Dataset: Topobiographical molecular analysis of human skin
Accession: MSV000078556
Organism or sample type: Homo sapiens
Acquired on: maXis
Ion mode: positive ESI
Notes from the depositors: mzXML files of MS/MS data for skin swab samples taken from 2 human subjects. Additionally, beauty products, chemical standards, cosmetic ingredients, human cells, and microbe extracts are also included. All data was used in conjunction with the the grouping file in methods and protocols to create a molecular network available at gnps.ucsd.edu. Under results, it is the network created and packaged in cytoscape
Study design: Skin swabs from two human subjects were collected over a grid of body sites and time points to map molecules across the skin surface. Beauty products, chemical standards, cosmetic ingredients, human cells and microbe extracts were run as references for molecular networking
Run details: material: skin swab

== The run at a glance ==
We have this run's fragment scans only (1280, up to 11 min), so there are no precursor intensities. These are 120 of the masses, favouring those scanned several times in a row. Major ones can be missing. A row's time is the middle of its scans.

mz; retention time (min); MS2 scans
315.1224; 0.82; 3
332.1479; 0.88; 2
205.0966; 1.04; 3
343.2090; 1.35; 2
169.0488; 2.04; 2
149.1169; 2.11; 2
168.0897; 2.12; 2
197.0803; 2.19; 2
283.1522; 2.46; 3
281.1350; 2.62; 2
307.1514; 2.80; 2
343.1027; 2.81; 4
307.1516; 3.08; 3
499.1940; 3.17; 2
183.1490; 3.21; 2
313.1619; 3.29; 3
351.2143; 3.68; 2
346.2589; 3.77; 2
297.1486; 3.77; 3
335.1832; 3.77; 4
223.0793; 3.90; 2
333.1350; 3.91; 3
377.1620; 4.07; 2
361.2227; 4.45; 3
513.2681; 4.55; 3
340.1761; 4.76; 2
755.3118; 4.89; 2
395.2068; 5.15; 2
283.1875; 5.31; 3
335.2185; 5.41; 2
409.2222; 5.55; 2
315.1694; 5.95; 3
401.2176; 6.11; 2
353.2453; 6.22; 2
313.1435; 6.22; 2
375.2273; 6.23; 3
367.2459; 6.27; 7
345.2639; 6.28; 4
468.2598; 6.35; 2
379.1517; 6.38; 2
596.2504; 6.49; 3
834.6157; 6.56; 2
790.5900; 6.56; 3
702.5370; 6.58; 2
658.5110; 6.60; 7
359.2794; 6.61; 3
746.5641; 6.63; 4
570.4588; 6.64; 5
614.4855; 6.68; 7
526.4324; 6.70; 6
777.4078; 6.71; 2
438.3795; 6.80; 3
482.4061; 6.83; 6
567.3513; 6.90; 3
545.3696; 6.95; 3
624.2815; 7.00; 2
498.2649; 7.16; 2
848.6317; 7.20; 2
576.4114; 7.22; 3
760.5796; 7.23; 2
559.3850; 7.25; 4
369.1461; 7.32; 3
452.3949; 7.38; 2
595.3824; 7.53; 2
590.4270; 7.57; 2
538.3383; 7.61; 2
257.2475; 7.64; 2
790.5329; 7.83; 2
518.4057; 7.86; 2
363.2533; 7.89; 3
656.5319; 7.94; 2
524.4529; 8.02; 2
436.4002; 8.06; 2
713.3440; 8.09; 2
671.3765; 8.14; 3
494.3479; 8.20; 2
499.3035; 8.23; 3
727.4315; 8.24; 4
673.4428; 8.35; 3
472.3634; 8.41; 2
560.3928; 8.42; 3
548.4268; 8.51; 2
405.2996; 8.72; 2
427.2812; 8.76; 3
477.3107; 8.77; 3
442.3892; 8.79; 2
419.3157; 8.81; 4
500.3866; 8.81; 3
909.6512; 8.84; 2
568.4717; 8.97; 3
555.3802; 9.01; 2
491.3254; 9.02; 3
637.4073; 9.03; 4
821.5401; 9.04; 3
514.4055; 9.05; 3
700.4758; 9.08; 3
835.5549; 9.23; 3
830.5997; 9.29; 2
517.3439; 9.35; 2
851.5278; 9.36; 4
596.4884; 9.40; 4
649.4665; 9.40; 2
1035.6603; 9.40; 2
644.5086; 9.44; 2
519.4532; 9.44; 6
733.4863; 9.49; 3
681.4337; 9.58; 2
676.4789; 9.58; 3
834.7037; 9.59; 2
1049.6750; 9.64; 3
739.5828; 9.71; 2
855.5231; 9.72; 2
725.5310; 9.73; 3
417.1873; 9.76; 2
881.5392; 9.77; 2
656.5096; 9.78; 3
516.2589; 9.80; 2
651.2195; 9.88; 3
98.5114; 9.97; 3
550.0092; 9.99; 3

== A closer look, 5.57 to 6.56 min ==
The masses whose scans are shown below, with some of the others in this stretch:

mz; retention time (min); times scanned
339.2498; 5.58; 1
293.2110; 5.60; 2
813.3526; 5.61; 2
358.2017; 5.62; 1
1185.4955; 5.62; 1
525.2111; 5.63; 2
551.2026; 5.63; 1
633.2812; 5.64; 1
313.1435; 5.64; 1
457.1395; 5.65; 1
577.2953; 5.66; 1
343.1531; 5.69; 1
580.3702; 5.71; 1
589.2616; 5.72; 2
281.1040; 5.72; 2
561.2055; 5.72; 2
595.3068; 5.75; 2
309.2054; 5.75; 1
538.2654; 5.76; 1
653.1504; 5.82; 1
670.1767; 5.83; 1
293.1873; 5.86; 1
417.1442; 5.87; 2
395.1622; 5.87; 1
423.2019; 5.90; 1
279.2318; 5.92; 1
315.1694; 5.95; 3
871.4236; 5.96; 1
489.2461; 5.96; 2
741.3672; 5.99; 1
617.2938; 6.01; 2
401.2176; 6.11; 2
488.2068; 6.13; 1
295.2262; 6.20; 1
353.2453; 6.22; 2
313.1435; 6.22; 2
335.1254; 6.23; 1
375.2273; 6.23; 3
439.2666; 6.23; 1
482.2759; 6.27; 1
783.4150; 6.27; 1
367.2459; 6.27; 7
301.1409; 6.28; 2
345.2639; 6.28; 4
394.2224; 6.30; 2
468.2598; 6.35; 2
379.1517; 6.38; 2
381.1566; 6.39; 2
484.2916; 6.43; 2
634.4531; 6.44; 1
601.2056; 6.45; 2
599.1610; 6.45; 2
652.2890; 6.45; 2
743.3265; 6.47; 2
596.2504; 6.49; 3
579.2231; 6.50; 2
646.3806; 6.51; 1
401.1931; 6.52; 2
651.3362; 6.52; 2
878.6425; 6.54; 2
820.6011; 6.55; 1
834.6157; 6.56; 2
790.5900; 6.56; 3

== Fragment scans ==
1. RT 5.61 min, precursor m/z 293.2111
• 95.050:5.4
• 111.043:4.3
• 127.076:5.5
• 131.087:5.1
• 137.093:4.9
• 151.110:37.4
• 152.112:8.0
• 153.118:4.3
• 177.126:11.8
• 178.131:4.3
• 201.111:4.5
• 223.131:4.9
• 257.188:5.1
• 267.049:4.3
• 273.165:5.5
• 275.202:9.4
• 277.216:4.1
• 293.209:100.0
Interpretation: Peaks explained: 275.202 C18H27O2+, 177.126 C12H17O+, 151.110 C10H15O+, 127.076 C7H11O2+. Tentative composition C18H29O3+. (p = 0.83).
Structure candidates for C18H28O3 [M+H]+, most likely first:
Mueggelone, CCC=CCC1OC1C=CC1CCCCCCCC(=O)O1 18%
other 82%

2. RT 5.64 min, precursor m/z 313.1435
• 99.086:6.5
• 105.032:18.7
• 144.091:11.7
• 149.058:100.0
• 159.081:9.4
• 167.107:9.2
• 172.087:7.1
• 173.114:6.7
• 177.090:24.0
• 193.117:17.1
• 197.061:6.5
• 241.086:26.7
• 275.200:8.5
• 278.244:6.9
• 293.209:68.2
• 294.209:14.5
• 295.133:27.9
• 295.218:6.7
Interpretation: Fragment formulas: 295.133 C19H19O3+, 241.086 C15H13O3+, 177.090 C11H13O2+, 159.081 C11H11O+, 149.058 C9H9O2+, 105.032 C7H5O+. Tentative composition C19H21O4+. (p = 0.90)

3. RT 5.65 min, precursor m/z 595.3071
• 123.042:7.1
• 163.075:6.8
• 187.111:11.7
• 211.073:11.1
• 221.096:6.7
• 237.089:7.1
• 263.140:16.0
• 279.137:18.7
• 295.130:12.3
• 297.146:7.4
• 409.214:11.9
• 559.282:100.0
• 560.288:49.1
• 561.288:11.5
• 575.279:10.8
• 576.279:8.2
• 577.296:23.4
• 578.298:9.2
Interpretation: Peaks explained: 577.296 C38H41O5+, 559.282 C38H39O4+, 279.137 C19H19O2+, 263.140 C19H19O+. C38H43O6+; most likely C38H42O6 as [M+H]+. No structure assigned. (p = 0.76)

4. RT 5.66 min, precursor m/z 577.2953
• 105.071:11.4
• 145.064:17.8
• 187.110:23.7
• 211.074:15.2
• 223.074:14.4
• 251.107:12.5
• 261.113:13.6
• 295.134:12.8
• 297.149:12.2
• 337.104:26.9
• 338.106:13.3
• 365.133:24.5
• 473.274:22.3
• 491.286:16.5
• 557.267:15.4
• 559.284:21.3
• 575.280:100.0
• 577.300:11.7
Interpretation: Tentative composition C38H41O5+. This ion alone may not settle the call. (p = 0.77)

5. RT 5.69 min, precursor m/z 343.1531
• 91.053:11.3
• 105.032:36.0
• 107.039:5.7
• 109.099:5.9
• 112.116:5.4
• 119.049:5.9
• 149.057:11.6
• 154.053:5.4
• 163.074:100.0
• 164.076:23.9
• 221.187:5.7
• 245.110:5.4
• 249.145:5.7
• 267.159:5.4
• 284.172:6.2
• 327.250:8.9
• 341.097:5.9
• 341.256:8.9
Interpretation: Fragments: 163.074 C10H11O2+, 105.032 C7H5O+. Tentatively Di(propylene glycol) dibenzoate, CC(COCC(C)OC(=O)c1ccccc1)OC(=O)c1ccccc1 (C20H22O5, [M+H]+). (p = 0.52).
Structure candidates for C20H22O5 [M+H]+, most likely first:
Di(propylene glycol) dibenzoate, CC(COCC(C)OC(=O)c1ccccc1)OC(=O)c1ccccc1 52%
2-(2-benzoyloxypropoxy)propyl benzoate, CC(COC(=O)c1ccccc1)OCC(C)OC(=O)c1ccccc1 7%
3-(3-benzoyloxypropoxy)propyl benzoate, O=C(OCCCOCCCOC(=O)c1ccccc1)c1ccccc1 6%
other 35%

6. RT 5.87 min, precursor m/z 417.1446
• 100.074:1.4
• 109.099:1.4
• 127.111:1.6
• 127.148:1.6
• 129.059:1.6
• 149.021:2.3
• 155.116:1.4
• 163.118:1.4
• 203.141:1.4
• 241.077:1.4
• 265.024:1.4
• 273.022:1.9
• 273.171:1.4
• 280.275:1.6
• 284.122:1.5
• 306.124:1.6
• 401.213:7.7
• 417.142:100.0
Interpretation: Tentative composition C20H27NaO6P+. This ion alone may not settle the call.

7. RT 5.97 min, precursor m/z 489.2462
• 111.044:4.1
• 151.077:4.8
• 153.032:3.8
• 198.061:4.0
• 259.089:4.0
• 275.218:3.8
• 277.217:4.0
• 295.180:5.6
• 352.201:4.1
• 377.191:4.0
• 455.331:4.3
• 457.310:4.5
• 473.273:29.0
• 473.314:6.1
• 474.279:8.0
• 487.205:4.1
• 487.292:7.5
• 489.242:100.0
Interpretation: Tentative composition C25H38NaO8+. This spectrum alone may not be enough to confirm it.

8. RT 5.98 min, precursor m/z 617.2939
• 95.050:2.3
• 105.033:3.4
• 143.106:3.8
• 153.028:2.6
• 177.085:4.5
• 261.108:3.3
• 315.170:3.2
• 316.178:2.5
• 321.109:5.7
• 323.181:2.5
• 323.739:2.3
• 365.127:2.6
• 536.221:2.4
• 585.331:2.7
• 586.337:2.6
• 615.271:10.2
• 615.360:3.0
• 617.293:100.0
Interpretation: Tentative composition C31H46NaO11+. This ion alone may not settle the call.

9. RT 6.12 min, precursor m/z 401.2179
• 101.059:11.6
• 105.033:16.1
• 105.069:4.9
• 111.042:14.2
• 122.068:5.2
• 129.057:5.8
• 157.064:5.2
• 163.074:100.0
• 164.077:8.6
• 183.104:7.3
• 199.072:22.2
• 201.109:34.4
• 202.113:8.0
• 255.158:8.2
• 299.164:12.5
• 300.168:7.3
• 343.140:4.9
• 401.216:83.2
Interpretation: Tentatively (AA-BD)2 cylic, O=C1CCCCC(=O)OCCCCOC(=O)CCCCC(=O)OCCCCO1 (C20H32O8, [M+H]+). This scan alone may not settle the call. (p = 0.50).
Structure candidates for C20H32O8 [M+H]+, most likely first:
(AA-BD)2 cylic, O=C1CCCCC(=O)OCCCCOC(=O)CCCCC(=O)OCCCCO1 50%
other 50%

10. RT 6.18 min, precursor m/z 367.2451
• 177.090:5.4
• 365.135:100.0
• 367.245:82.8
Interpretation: Composition C19H36NaO5+; not identified further. This ion alone may not settle the call.

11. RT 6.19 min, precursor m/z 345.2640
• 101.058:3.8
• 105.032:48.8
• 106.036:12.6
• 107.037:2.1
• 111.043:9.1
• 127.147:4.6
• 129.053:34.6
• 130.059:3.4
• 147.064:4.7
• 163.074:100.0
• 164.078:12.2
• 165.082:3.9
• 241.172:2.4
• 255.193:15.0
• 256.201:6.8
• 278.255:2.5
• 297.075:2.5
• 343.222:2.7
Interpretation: Assigned product ions: 163.074 C10H11O2+, 129.053 C6H9O3+, 105.032 C7H5O+. C19H37O5+; most likely C19H36O5 as [M+H]+. No structure assigned. (p = 0.96) Class: Fatty Acyls.

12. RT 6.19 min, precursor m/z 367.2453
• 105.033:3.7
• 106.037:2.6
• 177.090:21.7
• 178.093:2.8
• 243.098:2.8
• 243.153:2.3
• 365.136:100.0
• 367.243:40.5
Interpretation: Comes out with scan 11, and together they fit one molecule, C19H36O5, as [M+H]+ there and [M+Na]+ here. The ion is then C19H36NaO5+.

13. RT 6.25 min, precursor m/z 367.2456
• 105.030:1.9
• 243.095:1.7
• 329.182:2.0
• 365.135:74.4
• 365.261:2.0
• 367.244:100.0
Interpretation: Appears at about the same time as scan 11, and together they fit one molecule, C19H36O5, as [M+H]+ there and [M+Na]+ here. That would make the ion C19H36NaO5+.

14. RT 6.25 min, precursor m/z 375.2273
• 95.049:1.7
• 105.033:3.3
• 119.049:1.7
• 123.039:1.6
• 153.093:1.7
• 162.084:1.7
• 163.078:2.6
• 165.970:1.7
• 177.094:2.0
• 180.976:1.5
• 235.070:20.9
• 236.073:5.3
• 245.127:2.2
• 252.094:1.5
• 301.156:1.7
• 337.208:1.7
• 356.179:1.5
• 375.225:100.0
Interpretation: Tentative composition C21H31N2O4+. This ion alone may not settle the call. (p = 0.54)

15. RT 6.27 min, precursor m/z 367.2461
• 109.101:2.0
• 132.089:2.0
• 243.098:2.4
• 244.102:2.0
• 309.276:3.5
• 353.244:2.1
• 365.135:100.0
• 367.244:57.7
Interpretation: Elutes with scan 11, and together they fit one molecule, C19H36O5, as [M+H]+ there and [M+Na]+ here. So this ion is probably C19H36NaO5+.

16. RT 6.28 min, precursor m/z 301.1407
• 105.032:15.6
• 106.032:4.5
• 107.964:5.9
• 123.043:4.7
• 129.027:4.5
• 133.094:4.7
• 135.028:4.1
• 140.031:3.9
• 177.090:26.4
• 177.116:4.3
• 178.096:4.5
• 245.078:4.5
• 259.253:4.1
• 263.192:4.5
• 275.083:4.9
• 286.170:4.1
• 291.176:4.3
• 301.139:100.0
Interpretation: Tentative composition C16H22NaO4+. This scan alone may not settle the call.

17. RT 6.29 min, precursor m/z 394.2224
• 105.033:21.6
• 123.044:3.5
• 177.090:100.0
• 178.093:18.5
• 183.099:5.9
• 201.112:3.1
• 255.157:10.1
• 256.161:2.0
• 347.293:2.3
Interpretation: Assigned product ions: 177.090 C11H13O2+, 105.033 C7H5O+. C21H32NO6+; most likely C21H28O6 as [M+NH4]+. No structure assigned. (p = 0.93)

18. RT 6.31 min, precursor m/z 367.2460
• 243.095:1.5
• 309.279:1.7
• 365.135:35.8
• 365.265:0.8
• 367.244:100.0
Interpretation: Comes out with scan 11, and together they fit one molecule, C19H36O5, as [M+H]+ there and [M+Na]+ here. That would make the ion C19H36NaO5+.

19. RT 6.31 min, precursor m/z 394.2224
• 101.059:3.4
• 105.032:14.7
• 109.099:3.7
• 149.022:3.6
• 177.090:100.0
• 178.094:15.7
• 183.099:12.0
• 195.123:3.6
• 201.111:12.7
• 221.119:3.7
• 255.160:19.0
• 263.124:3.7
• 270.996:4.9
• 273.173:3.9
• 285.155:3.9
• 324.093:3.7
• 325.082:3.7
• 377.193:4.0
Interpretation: C21H32NO6+; most likely C21H28O6 as [M+NH4]+. No structure assigned. (p = 0.90)

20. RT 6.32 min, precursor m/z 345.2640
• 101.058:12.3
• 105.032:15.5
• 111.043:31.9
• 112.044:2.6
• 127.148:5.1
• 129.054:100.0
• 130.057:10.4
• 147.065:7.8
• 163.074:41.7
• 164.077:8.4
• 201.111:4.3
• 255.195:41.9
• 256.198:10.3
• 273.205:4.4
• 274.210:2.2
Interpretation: Peaks explained: 255.195 C15H27O3+, 163.074 C10H11O2+, 129.054 C6H9O3+. [M+H]+ of C19H36O5; a weak lead is 1-O-decyl 6-O-(2-methoxyethyl) hexanedioate, CCCCCCCCCCOC(=O)CCCCC(=O)OCCOC or something close to it. (p = 0.51) Class: Fatty Acyls.

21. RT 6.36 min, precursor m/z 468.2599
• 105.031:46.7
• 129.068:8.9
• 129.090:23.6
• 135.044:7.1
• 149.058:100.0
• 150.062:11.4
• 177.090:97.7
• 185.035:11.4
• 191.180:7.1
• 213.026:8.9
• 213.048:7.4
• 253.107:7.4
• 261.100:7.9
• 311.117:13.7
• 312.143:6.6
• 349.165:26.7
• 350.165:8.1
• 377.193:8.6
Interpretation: C24H38NO8+; most likely C24H34O8 as [M+NH4]+. No structure assigned. This scan alone may not settle the call. (p = 0.81)

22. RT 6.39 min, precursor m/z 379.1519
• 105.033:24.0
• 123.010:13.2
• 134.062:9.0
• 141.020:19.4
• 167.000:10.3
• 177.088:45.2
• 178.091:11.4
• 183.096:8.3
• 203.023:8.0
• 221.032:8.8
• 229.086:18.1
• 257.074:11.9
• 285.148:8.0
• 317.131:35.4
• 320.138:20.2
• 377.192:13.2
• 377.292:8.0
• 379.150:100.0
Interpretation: Composition C21H24NaO5+; not identified further. This ion alone may not settle the call.

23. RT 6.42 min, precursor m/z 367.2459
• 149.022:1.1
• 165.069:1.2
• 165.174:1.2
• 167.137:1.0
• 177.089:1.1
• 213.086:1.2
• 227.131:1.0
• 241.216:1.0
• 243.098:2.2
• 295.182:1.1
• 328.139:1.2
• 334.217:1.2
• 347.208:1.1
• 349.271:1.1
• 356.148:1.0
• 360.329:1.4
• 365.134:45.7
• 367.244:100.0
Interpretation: Appears at about the same time as scan 20, and together they fit one molecule, C19H36O5, as [M+H]+ there and [M+Na]+ here. So this ion is probably C19H36NaO5+.

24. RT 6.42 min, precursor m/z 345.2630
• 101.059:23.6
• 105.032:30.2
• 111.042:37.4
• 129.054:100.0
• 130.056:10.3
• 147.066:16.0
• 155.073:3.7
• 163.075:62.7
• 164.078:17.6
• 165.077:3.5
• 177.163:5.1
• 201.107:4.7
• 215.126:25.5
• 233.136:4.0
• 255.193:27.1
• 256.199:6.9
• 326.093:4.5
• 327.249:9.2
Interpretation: Fragment formulas: 255.193 C15H27O3+, 215.126 C11H19O4+, 163.075 C10H11O2+, 129.054 C6H9O3+, 111.042 C6H7O2+, 105.032 C7H5O+. [M+H]+ of C19H36O5; a weak lead is 1-O-decyl 6-O-(2-methoxyethyl) hexanedioate, CCCCCCCCCCOC(=O)CCCCC(=O)OCCOC or something close to it. (p = 0.50) Class: Fatty Acyls.

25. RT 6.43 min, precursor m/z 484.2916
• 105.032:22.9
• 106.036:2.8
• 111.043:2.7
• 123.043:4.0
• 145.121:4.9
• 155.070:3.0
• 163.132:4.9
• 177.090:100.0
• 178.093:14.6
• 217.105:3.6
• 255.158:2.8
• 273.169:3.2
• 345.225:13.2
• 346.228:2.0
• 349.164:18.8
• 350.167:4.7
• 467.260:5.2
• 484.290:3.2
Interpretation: Assigned ions: 467.260 C25H39O8+, 345.225 C18H33O6+, 177.090 C11H13O2+, 105.032 C7H5O+. C25H42NO8+; most likely C25H38O8 as [M+NH4]+. No structure assigned. (p = 0.96) Class: Benzene and substituted derivatives.

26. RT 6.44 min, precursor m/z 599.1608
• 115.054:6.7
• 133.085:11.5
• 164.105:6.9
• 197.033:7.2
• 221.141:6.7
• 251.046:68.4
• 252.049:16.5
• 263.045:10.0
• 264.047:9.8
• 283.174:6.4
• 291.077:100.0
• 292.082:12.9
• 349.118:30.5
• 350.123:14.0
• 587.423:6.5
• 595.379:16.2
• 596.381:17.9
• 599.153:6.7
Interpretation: Assigned ions: 197.033 C9H10O3P+, 133.085 C6H13O3+, 115.054 C9H7+. C30H33O9P2+; most likely C30H32O9P2 as [M+H]+. No structure assigned. (p = 0.94). Class: Organic phosphoric acids and derivatives.
Structure candidates for C30H32O9P2 [M+H]+, most likely first:
CC(COP(=O)(Oc1ccccc1)Oc1ccccc1)OC(C)COP(=O)(Oc1ccccc1)Oc1ccccc1 15%
O=P(OCCCOCCCOP(=O)(Oc1ccccc1)Oc1ccccc1)(Oc1ccccc1)Oc1ccccc1 (in silico) 6%
CC(COCC(C)OP(=O)(Oc1ccccc1)Oc1ccccc1)OP(=O)(Oc1ccccc1)Oc1ccccc1 (in silico) 3%
other 76%

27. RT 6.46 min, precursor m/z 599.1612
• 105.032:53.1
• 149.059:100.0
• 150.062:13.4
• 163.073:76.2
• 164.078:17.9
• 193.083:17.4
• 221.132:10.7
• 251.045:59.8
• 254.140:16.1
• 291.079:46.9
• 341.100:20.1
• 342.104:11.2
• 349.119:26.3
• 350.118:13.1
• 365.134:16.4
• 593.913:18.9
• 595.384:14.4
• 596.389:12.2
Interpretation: C30H33O9P2+; most likely C30H32O9P2 as [M+H]+. No structure assigned. This scan alone may not settle the call. (p = 0.91).
Structure candidates for C30H32O9P2 [M+H]+, most likely first:
CC(COP(=O)(Oc1ccccc1)Oc1ccccc1)OC(C)COP(=O)(Oc1ccccc1)Oc1ccccc1 13%
O=P(OCCCOCCCOP(=O)(Oc1ccccc1)Oc1ccccc1)(Oc1ccccc1)Oc1ccccc1 (in silico) 6%
CC(COCC(C)OP(=O)(Oc1ccccc1)Oc1ccccc1)OP(=O)(Oc1ccccc1)Oc1ccccc1 (in silico) 3%
other 78%

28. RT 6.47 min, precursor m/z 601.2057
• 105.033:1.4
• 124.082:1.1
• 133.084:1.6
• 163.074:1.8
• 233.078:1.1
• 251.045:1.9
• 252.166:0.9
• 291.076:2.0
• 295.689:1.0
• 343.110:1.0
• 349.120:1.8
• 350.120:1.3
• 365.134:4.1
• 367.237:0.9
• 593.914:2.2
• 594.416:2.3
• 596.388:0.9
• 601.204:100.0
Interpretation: C32H34NaO10+; most likely C32H34O10 as [M+Na]+. No structure assigned. This ion alone may not settle the call. (p = 0.81)

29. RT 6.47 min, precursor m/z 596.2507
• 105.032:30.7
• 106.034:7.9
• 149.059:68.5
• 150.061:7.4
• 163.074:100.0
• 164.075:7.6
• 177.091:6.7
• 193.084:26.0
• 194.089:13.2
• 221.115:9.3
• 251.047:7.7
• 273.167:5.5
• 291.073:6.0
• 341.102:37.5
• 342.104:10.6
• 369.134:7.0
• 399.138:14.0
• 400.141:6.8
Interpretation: Comes out with scan 28, and together they fit one molecule, C32H34O10, as [M+Na]+ there and [M+NH4]+ here. That would make the ion C32H38NO10+.

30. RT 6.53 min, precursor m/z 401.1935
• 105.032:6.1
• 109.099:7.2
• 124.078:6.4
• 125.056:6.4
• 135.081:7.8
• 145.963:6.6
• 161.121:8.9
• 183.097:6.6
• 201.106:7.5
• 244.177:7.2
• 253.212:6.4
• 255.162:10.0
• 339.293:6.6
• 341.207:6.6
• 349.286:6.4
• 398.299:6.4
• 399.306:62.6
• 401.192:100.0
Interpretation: Peaks explained: 183.097 C8H16NaO3+, 135.081 C9H11O+, 125.056 C5H10NaO2+. Tentative composition C21H30NaO6+.

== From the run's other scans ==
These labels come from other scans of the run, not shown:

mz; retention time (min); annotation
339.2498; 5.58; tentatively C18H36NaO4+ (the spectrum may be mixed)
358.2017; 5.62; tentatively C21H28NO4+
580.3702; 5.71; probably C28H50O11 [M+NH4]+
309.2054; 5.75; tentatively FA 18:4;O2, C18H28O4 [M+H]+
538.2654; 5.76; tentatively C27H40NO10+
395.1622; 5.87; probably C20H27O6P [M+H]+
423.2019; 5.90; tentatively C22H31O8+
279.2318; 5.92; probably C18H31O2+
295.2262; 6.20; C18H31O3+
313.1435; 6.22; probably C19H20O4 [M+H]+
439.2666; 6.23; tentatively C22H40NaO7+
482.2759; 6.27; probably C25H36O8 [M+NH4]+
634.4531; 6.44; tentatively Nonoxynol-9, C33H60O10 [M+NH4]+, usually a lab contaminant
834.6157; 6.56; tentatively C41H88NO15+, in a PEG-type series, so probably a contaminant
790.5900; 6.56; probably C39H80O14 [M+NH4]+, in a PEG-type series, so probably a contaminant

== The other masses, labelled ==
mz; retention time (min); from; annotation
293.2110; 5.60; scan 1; tentatively C18H29O3+
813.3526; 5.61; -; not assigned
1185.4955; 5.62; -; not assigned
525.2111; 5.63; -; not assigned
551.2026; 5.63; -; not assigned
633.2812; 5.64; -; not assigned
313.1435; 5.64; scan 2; tentatively C19H21O4+
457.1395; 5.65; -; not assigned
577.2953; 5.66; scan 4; tentatively C38H41O5+
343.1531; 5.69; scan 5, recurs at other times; tentatively Di(propylene glycol) dibenzoate, C20H22O5 [M+H]+, usually a lab contaminant (perhaps background, or a peak's tail)
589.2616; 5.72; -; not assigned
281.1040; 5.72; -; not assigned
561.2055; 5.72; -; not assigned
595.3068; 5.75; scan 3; probably C38H42O6 [M+H]+
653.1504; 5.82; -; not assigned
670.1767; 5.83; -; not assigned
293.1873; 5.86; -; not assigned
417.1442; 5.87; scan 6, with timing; probably [M+Na]+ of the molecule that gives 395.1622 (C20H27O6P)
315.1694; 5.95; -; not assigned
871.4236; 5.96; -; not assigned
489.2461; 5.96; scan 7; tentatively C25H38NaO8+
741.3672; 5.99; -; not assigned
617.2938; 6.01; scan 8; tentatively C31H46NaO11+
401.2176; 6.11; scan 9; tentatively (AA-BD)2 cylic, C20H32O8 [M+H]+, usually a lab contaminant
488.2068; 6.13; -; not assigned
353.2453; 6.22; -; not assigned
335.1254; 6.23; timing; probably [M+Na]+ of the molecule that gives 313.1435 (C19H20O4)
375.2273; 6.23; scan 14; tentatively C21H31N2O4+
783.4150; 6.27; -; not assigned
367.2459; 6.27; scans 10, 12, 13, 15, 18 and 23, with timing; probably [M+Na]+ of the molecule that gives 345.2639 (tentatively 1-O-decyl 6-O-(2-methoxyethyl) hexanedioate or an isomer), usually a lab contaminant
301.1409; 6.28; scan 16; tentatively C16H22NaO4+
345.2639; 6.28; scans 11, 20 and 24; tentatively 1-O-decyl 6-O-(2-methoxyethyl) hexanedioate or an isomer, C19H36O5 [M+H]+, usually a lab contaminant
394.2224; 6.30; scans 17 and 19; probably C21H28O6 [M+NH4]+
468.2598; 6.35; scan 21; probably C24H34O8 [M+NH4]+
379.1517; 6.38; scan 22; probably C21H24NaO5+
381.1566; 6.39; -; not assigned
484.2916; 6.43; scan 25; probably C25H38O8 [M+NH4]+
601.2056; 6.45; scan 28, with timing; probably [M+Na]+ of the molecule that gives 596.2504 (C32H34O10)
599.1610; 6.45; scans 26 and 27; probably C30H32O9P2 [M+H]+
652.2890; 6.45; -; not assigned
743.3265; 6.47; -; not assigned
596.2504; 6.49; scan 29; probably C32H34O10 [M+NH4]+
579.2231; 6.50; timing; probably [M+H]+ of the molecule that gives 596.2504 (C32H34O10)
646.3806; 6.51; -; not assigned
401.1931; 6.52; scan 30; tentatively C21H30NaO6+
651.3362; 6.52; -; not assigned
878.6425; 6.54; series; probably a PEG-type polymer or detergent, one of a series 44.026 Da apart in neutral mass
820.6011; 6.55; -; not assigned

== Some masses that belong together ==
- At 5.87 min, 2 masses probably come from one molecule, C20H27O6P: 395.1622 [M+H]+ and 417.1442 [M+Na]+.
- At 6.22 min, 2 masses probably come from one molecule, C19H20O4: 313.1435 [M+H]+ and 335.1254 [M+Na]+.
- At 6.28 min, 2 masses probably come from one molecule, tentatively 1-O-decyl 6-O-(2-methoxyethyl) hexanedioate or an isomer (C19H36O5), usually a lab contaminant: 345.2639 [M+H]+ and 367.2459 [M+Na]+.
- At 6.49 min, 3 masses probably come from one molecule, C32H34O10: 596.2504 [M+NH4]+, 579.2231 [M+H]+ and 601.2056 [M+Na]+.